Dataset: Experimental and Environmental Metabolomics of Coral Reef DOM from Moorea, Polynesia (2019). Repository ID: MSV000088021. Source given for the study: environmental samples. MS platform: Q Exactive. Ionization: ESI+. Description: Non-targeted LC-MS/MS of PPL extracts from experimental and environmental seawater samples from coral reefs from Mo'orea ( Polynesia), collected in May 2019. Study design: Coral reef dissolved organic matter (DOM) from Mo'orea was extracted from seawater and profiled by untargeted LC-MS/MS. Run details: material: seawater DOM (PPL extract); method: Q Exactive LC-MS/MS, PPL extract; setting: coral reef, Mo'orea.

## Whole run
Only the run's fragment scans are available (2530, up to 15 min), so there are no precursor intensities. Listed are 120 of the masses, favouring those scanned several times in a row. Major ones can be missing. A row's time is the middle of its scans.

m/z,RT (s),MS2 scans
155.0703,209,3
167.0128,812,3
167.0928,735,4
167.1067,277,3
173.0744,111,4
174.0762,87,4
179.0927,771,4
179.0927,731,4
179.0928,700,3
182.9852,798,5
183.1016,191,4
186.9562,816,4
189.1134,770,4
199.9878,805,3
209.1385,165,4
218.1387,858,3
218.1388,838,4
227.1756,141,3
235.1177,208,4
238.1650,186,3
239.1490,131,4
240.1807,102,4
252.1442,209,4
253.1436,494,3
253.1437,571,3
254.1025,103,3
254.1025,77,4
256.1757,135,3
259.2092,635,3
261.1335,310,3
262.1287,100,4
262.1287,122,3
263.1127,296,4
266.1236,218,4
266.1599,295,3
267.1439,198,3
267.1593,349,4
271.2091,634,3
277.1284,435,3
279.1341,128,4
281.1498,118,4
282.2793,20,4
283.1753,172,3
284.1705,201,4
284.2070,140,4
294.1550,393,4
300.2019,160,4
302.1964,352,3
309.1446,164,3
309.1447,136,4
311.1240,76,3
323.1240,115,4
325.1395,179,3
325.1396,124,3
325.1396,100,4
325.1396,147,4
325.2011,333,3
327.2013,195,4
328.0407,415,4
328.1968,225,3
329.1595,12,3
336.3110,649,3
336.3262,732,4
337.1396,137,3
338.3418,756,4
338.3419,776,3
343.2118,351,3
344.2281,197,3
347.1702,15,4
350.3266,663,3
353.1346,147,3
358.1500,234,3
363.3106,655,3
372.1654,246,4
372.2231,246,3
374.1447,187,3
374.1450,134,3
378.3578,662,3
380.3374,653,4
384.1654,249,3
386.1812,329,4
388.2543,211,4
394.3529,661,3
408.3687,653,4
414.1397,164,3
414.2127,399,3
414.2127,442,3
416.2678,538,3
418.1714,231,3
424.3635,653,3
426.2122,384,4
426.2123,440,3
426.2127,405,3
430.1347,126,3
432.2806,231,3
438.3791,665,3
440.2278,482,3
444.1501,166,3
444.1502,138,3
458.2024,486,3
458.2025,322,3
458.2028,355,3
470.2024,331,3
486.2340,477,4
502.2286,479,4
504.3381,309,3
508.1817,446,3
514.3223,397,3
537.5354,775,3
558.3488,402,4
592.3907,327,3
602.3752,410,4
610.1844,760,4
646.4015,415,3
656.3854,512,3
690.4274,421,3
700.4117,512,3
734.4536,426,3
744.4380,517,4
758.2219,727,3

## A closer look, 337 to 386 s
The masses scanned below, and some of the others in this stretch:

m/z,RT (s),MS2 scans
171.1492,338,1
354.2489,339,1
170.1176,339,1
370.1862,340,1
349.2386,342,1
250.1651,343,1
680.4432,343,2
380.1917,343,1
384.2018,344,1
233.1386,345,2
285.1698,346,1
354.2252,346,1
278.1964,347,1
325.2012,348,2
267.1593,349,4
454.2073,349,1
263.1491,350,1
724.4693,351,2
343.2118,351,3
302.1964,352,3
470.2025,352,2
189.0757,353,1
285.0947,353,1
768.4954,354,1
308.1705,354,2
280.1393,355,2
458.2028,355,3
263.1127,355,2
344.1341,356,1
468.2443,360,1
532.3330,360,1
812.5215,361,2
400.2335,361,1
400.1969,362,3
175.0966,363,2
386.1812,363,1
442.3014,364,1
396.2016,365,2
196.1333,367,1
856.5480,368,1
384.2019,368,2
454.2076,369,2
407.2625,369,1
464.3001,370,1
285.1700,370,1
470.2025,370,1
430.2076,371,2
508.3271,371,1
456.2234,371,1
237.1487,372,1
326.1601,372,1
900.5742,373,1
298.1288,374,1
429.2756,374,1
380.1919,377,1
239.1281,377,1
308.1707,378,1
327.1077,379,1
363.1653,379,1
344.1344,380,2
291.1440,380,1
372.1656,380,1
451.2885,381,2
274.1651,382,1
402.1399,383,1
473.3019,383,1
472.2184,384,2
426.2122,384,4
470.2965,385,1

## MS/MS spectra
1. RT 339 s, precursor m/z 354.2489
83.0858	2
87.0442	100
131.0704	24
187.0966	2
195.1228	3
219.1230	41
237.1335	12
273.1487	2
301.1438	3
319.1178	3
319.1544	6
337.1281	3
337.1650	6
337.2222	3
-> Likely formula C16H32O7 ([M+NH4]+, ion C16H36NO7+).
Assigned peaks:
- 87.0442 C4H7O2+
- 131.0704 C6H11O3+
- 237.1335 C10H21O6+

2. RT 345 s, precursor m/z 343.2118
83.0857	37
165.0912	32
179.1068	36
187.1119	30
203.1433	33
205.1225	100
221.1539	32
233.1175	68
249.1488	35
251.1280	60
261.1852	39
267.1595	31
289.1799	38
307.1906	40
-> Likely formula C18H30O6 ([M+H]+, ion C18H31O6+).
Assigned peaks:
- 83.0857 C6H11+
- 165.0912 C10H13O2+
- 179.1068 C11H15O2+
- 187.1119 C13H15O+
- 221.1539 C14H21O2+
- 249.1488 C15H21O3+
- 261.1852 C17H25O2+
- 267.1595 C15H23O4+
- 289.1799 C18H25O3+
- 307.1906 C18H27O4+

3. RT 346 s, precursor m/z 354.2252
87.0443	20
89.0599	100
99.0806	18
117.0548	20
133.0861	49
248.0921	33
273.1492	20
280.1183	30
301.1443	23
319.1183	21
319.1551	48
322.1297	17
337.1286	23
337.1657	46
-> Small ions: 133.0861 C6H13O3+, 117.0548 C5H9O3+, 99.0806 C6H11O+, 89.0599 C4H9O2+, 87.0443 C4H7O2+.

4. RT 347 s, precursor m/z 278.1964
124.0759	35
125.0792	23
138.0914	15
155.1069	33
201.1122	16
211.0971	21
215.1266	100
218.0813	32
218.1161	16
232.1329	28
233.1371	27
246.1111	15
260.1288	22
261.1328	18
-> Composition C13H28NO5+; not identified further. This scan alone may not settle the call.

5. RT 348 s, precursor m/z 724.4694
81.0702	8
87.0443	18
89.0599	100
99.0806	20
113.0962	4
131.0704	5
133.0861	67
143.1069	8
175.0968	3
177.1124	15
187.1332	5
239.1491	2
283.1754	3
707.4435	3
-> Likely formula C32H66O16 ([M+NH4]+, ion C32H70NO16+).
Assigned peaks:
- 81.0702 C6H9+
- 87.0443 C4H7O2+
- 89.0599 C4H9O2+
- 99.0806 C6H11O+
- 131.0704 C6H11O3+
- 133.0861 C6H13O3+
- 143.1069 C8H15O2+
- 177.1124 C8H17O4+
- 187.1332 C10H19O3+

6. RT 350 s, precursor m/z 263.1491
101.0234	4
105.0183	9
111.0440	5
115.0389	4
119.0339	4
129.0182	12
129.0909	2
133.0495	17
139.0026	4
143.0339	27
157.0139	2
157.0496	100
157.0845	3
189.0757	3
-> Likely formula C12H22O6 ([M+H]+, ion C12H23O6+). Some main peaks are unassigned, so the spectrum may be mixed.

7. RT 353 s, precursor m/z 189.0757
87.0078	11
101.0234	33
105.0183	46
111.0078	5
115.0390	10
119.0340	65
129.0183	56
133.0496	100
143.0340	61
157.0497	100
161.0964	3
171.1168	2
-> Composition C8H13O5+; not identified further. Likely class: Keto acids and derivatives.
Ranked candidates for C8H12O5 [M+H]+:
- 1-O-ethyl 5-O-methyl 3-oxopentanedioate, CCOC(=O)CC(=O)CC(=O)OC 23%
- 1-O-ethyl 3-O-methyl 2-acetylpropanedioate, CCOC(=O)C(C(C)=O)C(=O)OC 10%
- other 67%
Assigned peaks:
- 87.0078 C3H3O3+
- 101.0234 C4H5O3+
- 105.0183 C3H5O4+
- 111.0078 C5H3O3+
- 115.0390 C5H7O3+
- 119.0340 C4H7O4+
- 129.0183 C5H5O4+
- 133.0496 C5H9O4+
- 143.0340 C6H7O4+
- 157.0497 C7H9O4+

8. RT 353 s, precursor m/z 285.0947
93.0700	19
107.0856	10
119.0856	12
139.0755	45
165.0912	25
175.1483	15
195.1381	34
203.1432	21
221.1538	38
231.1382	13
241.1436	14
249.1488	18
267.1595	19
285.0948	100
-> Composition C11H18NaO7+; not identified further. This ion alone may not settle the call.

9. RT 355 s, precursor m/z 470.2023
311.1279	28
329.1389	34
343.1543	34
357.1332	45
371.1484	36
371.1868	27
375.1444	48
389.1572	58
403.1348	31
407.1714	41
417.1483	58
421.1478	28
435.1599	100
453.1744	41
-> Likely formula C22H28O10 ([M+NH4]+, ion C22H32NO10+).
Assigned peaks:
- 311.1279 C19H19O4+
- 329.1389 C19H21O5+
- 343.1543 C20H23O5+
- 357.1332 C20H21O6+
- 371.1484 C21H23O6+
- 375.1444 C20H23O7+
- 407.1714 C21H27O8+
- 453.1744 C22H29O10+

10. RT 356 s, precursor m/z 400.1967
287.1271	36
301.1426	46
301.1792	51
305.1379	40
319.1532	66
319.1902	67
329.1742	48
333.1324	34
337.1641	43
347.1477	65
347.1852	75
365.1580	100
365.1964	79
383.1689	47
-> Likely formula C19H26O8 ([M+NH4]+, ion C19H30NO8+).
Assigned peaks:
- 287.1271 C17H19O4+
- 301.1426 C18H21O4+
- 305.1379 C17H21O5+
- 319.1532 C18H23O5+
- 333.1324 C18H21O6+
- 337.1641 C18H25O6+
- 383.1689 C19H27O8+

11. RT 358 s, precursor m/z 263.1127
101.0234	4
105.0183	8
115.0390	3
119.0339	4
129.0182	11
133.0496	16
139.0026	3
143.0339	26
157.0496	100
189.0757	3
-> Likely formula C11H18O7 ([M+H]+, ion C11H19O7+).
Assigned peaks:
- 101.0234 C4H5O3+
- 105.0183 C3H5O4+
- 129.0182 C5H5O4+
- 133.0496 C5H9O4+
- 143.0339 C6H7O4+
- 157.0496 C7H9O4+

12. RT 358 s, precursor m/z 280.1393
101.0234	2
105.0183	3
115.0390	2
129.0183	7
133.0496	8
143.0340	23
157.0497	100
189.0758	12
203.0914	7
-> Elutes with scan 11, and together they fit one molecule, C11H18O7, as [M+H]+ there and [M+NH4]+ here. That would make the ion C11H22NO7+.

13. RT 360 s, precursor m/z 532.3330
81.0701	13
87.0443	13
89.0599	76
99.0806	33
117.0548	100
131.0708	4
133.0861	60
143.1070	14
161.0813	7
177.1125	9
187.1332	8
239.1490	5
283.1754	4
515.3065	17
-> Likely formula C23H46O12 ([M+NH4]+, ion C23H50NO12+).
Assigned peaks:
- 81.0701 C6H9+
- 87.0443 C4H7O2+
- 89.0599 C4H9O2+
- 99.0806 C6H11O+
- 117.0548 C5H9O3+
- 133.0861 C6H13O3+
- 143.1070 C8H15O2+
- 161.0813 C7H13O4+
- 177.1125 C8H17O4+
- 187.1332 C10H19O3+
- 239.1490 C10H23O6+
- 515.3065 C23H47O12+

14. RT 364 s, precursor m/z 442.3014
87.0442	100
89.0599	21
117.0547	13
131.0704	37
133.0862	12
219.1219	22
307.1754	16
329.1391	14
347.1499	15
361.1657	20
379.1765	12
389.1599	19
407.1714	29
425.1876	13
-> Ion formula probably C20H44NO9+.

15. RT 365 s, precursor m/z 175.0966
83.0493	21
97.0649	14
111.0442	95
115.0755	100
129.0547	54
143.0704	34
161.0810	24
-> [M+H]+ of C8H14O4, probably Dimethyl adipate, COC(=O)CCCCC(=O)OC. Likely class: Fatty Acyls.
Ranked candidates for C8H14O4 [M+H]+:
- Dimethyl adipate, COC(=O)CCCCC(=O)OC 75%
- other 25%
Assigned peaks:
- 83.0493 C5H7O+
- 97.0649 C6H9O+
- 111.0442 C6H7O2+
- 115.0755 C6H11O2+ (piece *CCCCC(=O)OC)
- 129.0547 C6H9O3+
- 143.0704 C7H11O3+
- 161.0810 C7H13O4+

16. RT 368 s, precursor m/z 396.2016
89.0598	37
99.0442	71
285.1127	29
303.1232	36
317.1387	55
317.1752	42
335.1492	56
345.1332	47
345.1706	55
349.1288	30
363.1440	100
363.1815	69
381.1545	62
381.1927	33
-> Likely formula C20H26O7 ([M+NH4]+, ion C20H30NO7+).
Assigned peaks:
- 89.0598 C4H9O2+
- 99.0442 C5H7O2+
- 285.1127 C17H17O4+
- 303.1232 C17H19O5+
- 317.1387 C18H21O5+
- 317.1752 C19H25O4+
- 335.1492 C18H23O6+

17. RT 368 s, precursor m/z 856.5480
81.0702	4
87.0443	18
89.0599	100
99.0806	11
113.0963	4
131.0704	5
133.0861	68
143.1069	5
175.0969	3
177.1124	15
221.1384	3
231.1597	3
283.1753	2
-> Ion formula probably C38H82NO19+. Likely class: Organooxygen compounds.
Ranked candidates for C38H78O19 [M+NH4]+:
- CCC(CO)(COCCOCCOCCOCCOCCOCCOCCOCCO)COCCOCCOCCOCCOCCOCCOCCOCCO (in silico) 8%
- OCCOCCOCCOCCOCCOCCOCCOCCOCCCCOCCOCCOCCOCCOCCOCCOCCOCCOCCO 4%
- other 88%
Assigned peaks:
- 81.0702 C6H9+
- 87.0443 C4H7O2+
- 89.0599 C4H9O2+
- 99.0806 C6H11O+
- 113.0963 C7H13O+
- 131.0704 C6H11O3+
- 133.0861 C6H13O3+
- 143.1069 C8H15O2+
- 177.1124 C8H17O4+

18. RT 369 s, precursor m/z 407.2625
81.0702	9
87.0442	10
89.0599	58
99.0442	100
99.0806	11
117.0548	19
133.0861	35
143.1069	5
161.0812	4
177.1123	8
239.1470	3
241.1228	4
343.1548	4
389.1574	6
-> Small ions: 133.0861 C6H13O3+, 117.0548 C5H9O3+, 99.0806 C6H11O+, 99.0442 C5H7O2+, 89.0599 C4H9O2+, 87.0442 C4H7O2+, 81.0702 C6H9+. Candidate ion formulas, none certain: C20H39O8+, score 0.21.

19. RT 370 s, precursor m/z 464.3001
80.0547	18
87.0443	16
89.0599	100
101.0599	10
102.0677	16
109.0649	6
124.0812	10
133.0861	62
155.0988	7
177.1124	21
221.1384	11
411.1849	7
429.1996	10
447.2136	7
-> Small ions: 133.0861 C6H13O3+, 109.0649 C7H9O+, 101.0599 C5H9O2+, 89.0599 C4H9O2+, 87.0443 C4H7O2+. Candidate ion formulas, none certain: C26H42NO6+, score 0.18.

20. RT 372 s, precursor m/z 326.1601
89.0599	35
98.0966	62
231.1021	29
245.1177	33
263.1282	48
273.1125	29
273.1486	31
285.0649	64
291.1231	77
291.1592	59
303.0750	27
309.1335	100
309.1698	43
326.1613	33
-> Composition C16H24NO6+; not identified further.
Assigned peaks:
- 89.0599 C4H9O2+
- 231.1021 C14H15O3+
- 245.1177 C15H17O3+
- 263.1282 C15H19O4+
- 273.1125 C16H17O4+
- 291.1231 C16H19O5+
- 309.1335 C16H21O6+
- 326.1613 precursor

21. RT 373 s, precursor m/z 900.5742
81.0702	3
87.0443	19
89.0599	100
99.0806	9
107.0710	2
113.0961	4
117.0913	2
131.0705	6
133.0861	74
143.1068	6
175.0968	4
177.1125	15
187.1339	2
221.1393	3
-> Ion formula probably C40H86NO20+.
Assigned peaks:
- 87.0443 C4H7O2+
- 89.0599 C4H9O2+
- 99.0806 C6H11O+
- 131.0705 C6H11O3+
- 133.0861 C6H13O3+
- 143.1068 C8H15O2+
- 177.1125 C8H17O4+

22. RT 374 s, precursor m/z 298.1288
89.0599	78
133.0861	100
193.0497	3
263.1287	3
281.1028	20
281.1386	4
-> Likely formula C14H16O6 ([M+NH4]+, ion C14H20NO6+).
Ranked candidates for C14H16O6 [M+NH4]+:
- O=C1OCCOCCOCCOC(=O)c2ccccc21 (in silico) 13%
- O=C1OCCOCCOCCOC(=O)c2cccc1c2 8%
- O=C1OCCOCCOCCOC(=O)c2ccc1cc2 4%
- other 75%
Assigned peaks:
- 89.0599 C4H9O2+
- 133.0861 C6H13O3+
- 281.1028 C14H17O6+

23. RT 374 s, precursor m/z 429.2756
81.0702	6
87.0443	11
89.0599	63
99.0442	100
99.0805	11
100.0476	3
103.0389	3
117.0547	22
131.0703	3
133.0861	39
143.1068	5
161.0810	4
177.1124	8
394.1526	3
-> Small ions: 133.0861 C6H13O3+, 117.0547 C5H9O3+, 99.0805 C6H11O+, 99.0442 C5H7O2+, 89.0599 C4H9O2+, 87.0443 C4H7O2+, 81.0702 C6H9+.

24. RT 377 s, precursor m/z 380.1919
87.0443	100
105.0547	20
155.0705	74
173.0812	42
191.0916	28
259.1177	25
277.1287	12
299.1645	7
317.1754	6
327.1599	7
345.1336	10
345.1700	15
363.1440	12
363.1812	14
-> Tentatively CC(O)CC(=O)OC(C)CC(=O)OC(C)CC(=O)OC(C)CC(=O)O (C16H26O9, [M+NH4]+). Likely class: Carboxylic acids and derivatives.
Ranked candidates for C16H26O9 [M+NH4]+:
- CC(O)CC(=O)OC(C)CC(=O)OC(C)CC(=O)OC(C)CC(=O)O 70%
- other 30%
Assigned peaks:
- 87.0443 C4H7O2+
- 105.0547 C4H9O3+
- 155.0705 C8H11O3+
- 173.0812 C8H13O4+
- 191.0916 C8H15O5+
- 259.1177 C12H19O6+
- 277.1287 C12H21O7+

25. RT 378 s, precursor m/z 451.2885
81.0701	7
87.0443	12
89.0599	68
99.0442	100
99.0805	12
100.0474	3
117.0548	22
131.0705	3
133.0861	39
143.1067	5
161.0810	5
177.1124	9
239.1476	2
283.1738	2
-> Small ions: 133.0861 C6H13O3+, 117.0548 C5H9O3+, 99.0805 C6H11O+, 99.0442 C5H7O2+, 89.0599 C4H9O2+, 87.0443 C4H7O2+, 81.0701 C6H9+. Candidate ion formulas, none certain: C22H43O9+, score 0.11.

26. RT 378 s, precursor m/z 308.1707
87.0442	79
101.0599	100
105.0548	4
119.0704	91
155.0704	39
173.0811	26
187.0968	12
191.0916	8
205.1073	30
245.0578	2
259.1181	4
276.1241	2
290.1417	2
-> Tentatively COC(=O)CC(C)OC(=O)CC(C)OC(=O)CC(C)O (C13H22O7, [M+NH4]+). Likely class: Carboxylic acids and derivatives.
Ranked candidates for C13H22O7 [M+NH4]+:
- COC(=O)CC(C)OC(=O)CC(C)OC(=O)CC(C)O 51%
- other 49%
Assigned peaks:
- 87.0442 C4H7O2+
- 101.0599 C5H9O2+
- 105.0548 C4H9O3+
- 119.0704 C5H11O3+
- 155.0704 C8H11O3+
- 173.0811 C8H13O4+
- 187.0968 C9H15O4+
- 191.0916 C8H15O5+
- 205.1073 C9H17O5+
- 259.1181 C12H19O6+

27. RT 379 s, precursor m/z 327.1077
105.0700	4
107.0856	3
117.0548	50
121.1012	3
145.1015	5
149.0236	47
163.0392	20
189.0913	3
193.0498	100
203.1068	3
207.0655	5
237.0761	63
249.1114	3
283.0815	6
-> Likely formula C15H18O8 ([M+H]+, ion C15H19O8+).
Assigned peaks:
- 117.0548 C5H9O3+
- 145.1015 C11H13+
- 149.0236 C8H5O3+
- 163.0392 C9H7O3+
- 193.0498 C10H9O4+
- 207.0655 C11H11O4+
- 237.0761 C12H13O5+
- 283.0815 C13H15O7+

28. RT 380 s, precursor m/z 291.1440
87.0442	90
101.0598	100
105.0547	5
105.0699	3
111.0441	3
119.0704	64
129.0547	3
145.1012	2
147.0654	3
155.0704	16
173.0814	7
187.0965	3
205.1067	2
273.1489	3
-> Elutes with scan 26, and together they fit one molecule, C13H22O7, as [M+NH4]+ there and [M+H]+ here. That would make the ion C13H23O7+.
Assigned peaks:
- 87.0442 C4H7O2+
- 101.0598 C5H9O2+
- 105.0547 C4H9O3+
- 119.0704 C5H11O3+
- 155.0704 C8H11O3+
- 173.0814 C8H13O4+

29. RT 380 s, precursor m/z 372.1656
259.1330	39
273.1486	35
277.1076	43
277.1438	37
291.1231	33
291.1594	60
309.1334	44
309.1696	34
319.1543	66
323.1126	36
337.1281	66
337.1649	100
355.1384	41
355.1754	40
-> Likely formula C17H22O8 ([M+NH4]+, ion C17H26NO8+).
Assigned peaks:
- 259.1330 C16H19O3+
- 277.1076 C15H17O5+
- 277.1438 C16H21O4+
- 291.1231 C16H19O5+
- 309.1334 C16H21O6+
- 323.1126 C16H19O7+
- 337.1281 C17H21O7+
- 355.1384 C17H23O8+

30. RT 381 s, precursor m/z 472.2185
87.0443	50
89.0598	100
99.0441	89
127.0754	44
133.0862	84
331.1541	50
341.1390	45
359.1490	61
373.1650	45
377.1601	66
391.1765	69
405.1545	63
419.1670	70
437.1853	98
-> Likely formula C22H30O10 ([M+NH4]+, ion C22H34NO10+).
Assigned peaks:
- 87.0443 C4H7O2+
- 89.0598 C4H9O2+
- 99.0441 C5H7O2+
- 127.0754 C7H11O2+
- 133.0862 C6H13O3+
- 331.1541 C19H23O5+
- 341.1390 C20H21O5+
- 359.1490 C20H23O6+
- 373.1650 C21H25O6+
- 377.1601 C20H25O7+
- 391.1765 C21H27O7+
- 405.1545 C21H25O8+

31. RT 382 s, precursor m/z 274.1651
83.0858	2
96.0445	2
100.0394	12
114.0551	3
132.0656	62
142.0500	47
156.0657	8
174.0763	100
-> Ion formula probably C13H24NO5+. Likely class: Carboxylic acids and derivatives.
Assigned peaks:
- 100.0394 C4H6NO2+
- 132.0656 C5H10NO3+
- 142.0500 C6H8NO3+
- 156.0657 C7H10NO3+
- 174.0763 C7H12NO4+

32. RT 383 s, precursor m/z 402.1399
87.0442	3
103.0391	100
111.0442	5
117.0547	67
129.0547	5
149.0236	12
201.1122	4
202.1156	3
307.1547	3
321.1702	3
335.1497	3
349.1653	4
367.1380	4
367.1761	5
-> Small ions: 129.0547 C6H9O3+, 117.0547 C5H9O3+, 111.0442 C6H7O2+, 103.0391 C4H7O3+.

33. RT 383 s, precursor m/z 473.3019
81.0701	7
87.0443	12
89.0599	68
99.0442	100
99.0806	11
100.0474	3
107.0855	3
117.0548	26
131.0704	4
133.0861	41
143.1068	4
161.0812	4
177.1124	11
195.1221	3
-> Small ions: 133.0861 C6H13O3+, 117.0548 C5H9O3+, 99.0806 C6H11O+, 99.0442 C5H7O2+, 89.0599 C4H9O2+, 87.0443 C4H7O2+, 81.0701 C6H9+. Candidate ion formulas, none certain: C25H46O6P+, score 0.31.

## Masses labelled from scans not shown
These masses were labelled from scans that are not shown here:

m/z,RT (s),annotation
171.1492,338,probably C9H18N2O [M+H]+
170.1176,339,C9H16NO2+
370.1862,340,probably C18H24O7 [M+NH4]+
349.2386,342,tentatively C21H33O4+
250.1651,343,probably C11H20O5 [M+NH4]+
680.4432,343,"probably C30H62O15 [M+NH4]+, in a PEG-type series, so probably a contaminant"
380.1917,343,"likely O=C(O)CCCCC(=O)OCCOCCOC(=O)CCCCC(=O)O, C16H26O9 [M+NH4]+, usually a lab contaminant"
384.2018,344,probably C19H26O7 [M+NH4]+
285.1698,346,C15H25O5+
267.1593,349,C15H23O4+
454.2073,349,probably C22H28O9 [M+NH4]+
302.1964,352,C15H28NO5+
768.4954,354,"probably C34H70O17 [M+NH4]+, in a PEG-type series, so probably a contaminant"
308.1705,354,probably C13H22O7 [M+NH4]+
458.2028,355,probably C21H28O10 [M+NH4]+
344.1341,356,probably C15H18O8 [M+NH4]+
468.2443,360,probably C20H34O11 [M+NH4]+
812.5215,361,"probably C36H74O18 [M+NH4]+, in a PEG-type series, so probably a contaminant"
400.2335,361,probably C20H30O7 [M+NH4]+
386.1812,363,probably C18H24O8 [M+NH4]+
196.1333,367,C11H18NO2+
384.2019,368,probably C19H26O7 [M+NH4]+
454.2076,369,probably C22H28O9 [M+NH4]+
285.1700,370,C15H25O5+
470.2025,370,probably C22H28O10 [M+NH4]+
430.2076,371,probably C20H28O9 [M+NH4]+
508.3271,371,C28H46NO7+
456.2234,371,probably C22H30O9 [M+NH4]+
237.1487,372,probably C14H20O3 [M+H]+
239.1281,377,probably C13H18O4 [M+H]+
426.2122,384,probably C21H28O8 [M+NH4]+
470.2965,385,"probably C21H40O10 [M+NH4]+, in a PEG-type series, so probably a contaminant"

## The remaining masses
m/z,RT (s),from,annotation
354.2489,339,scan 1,probably C16H32O7 [M+NH4]+
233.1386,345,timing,probably [M+H]+ of the molecule that gives 250.1651 (C11H20O5)
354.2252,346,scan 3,no label
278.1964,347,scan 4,probably C13H28NO5+
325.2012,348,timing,probably [M+H-H2O]+ of the molecule that gives 343.2118 (C18H30O6)
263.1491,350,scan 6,probably C12H22O6 [M+H]+ (the spectrum may be mixed)
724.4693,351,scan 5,"probably C32H66O16 [M+NH4]+, in a PEG-type series, so probably a contaminant"
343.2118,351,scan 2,probably C18H30O6 [M+H]+
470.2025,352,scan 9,probably C22H28O10 [M+NH4]+
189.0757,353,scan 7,C8H13O5+
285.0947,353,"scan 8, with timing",probably [M+Na]+ of the molecule that gives 263.1127 (C11H18O7)
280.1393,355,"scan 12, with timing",probably [M+NH4]+ of the molecule that gives 263.1127 (C11H18O7)
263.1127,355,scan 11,probably C11H18O7 [M+H]+
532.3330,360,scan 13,probably C23H46O12 [M+NH4]+
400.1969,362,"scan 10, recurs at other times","probably C19H26O8 [M+NH4]+ (perhaps background, or a peak's tail)"
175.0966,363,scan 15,"likely Dimethyl adipate, C8H14O4 [M+H]+, usually a lab contaminant"
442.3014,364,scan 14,tentatively C20H44NO9+
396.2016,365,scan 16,probably C20H26O7 [M+NH4]+
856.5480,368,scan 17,"tentatively C38H82NO19+, in a PEG-type series, so probably a contaminant"
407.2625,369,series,"likely an ethoxylated polymer, in a series with steps of C2H4O"
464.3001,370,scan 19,no label
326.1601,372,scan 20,C16H24NO6+
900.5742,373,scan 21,"tentatively C40H86NO20+, in a PEG-type series, so probably a contaminant"
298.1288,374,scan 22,probably C14H16O6 [M+NH4]+
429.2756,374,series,"likely an ethoxylated polymer, in a series with steps of C2H4O"
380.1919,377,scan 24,"tentatively CC(O)CC(=O)OC(C)CC(=O)OC(C)CC(=O)OC(C)CC(=O)O, C16H26O9 [M+NH4]+"
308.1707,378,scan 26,"tentatively COC(=O)CC(C)OC(=O)CC(C)OC(=O)CC(C)O, C13H22O7 [M+NH4]+"
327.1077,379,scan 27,probably C15H18O8 [M+H]+
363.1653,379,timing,probably [M+H]+ of the molecule that gives 380.1919 (C16H26O9)
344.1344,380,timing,probably [M+NH4]+ of the molecule that gives 327.1077 (C15H18O8)
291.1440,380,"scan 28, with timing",probably [M+H]+ of the molecule that gives 308.1707 (tentatively COC(=O)CC(C)OC(=O)CC(C)OC(=O)CC(C)O)
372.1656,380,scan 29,probably C17H22O8 [M+NH4]+
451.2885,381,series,"likely an ethoxylated polymer, in a series with steps of C2H4O"
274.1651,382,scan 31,tentatively C13H24NO5+
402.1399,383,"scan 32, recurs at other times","no label (perhaps background, or a peak's tail)"
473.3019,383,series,"likely an ethoxylated polymer, in a series with steps of C2H4O"
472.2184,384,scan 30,probably C22H30O10 [M+NH4]+

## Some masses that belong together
- At 343 s, 2 masses probably come from one molecule, C11H20O5: 250.1651 [M+NH4]+ and 233.1386 [M+H]+.
- At 351 s, 2 masses probably come from one molecule, C18H30O6: 343.2118 [M+H]+ and 325.2012 [M+H-H2O]+.
- At 355 s, 3 masses probably come from one molecule, C11H18O7: 263.1127 [M+H]+, 285.0947 [M+Na]+ and 280.1393 [M+NH4]+.
- At 377 s, 2 masses probably come from one molecule, tentatively CC(O)CC(=O)OC(C)CC(=O)OC(C)CC(=O)OC(C)CC(=O)O (C16H26O9): 380.1919 [M+NH4]+ and 363.1653 [M+H]+.
- At 378 s, 2 masses probably come from one molecule, tentatively COC(=O)CC(C)OC(=O)CC(C)OC(=O)CC(C)O (C13H22O7): 308.1707 [M+NH4]+ and 291.1440 [M+H]+.
- At 379 s, 2 masses probably come from one molecule, C15H18O8: 327.1077 [M+H]+ and 344.1344 [M+NH4]+.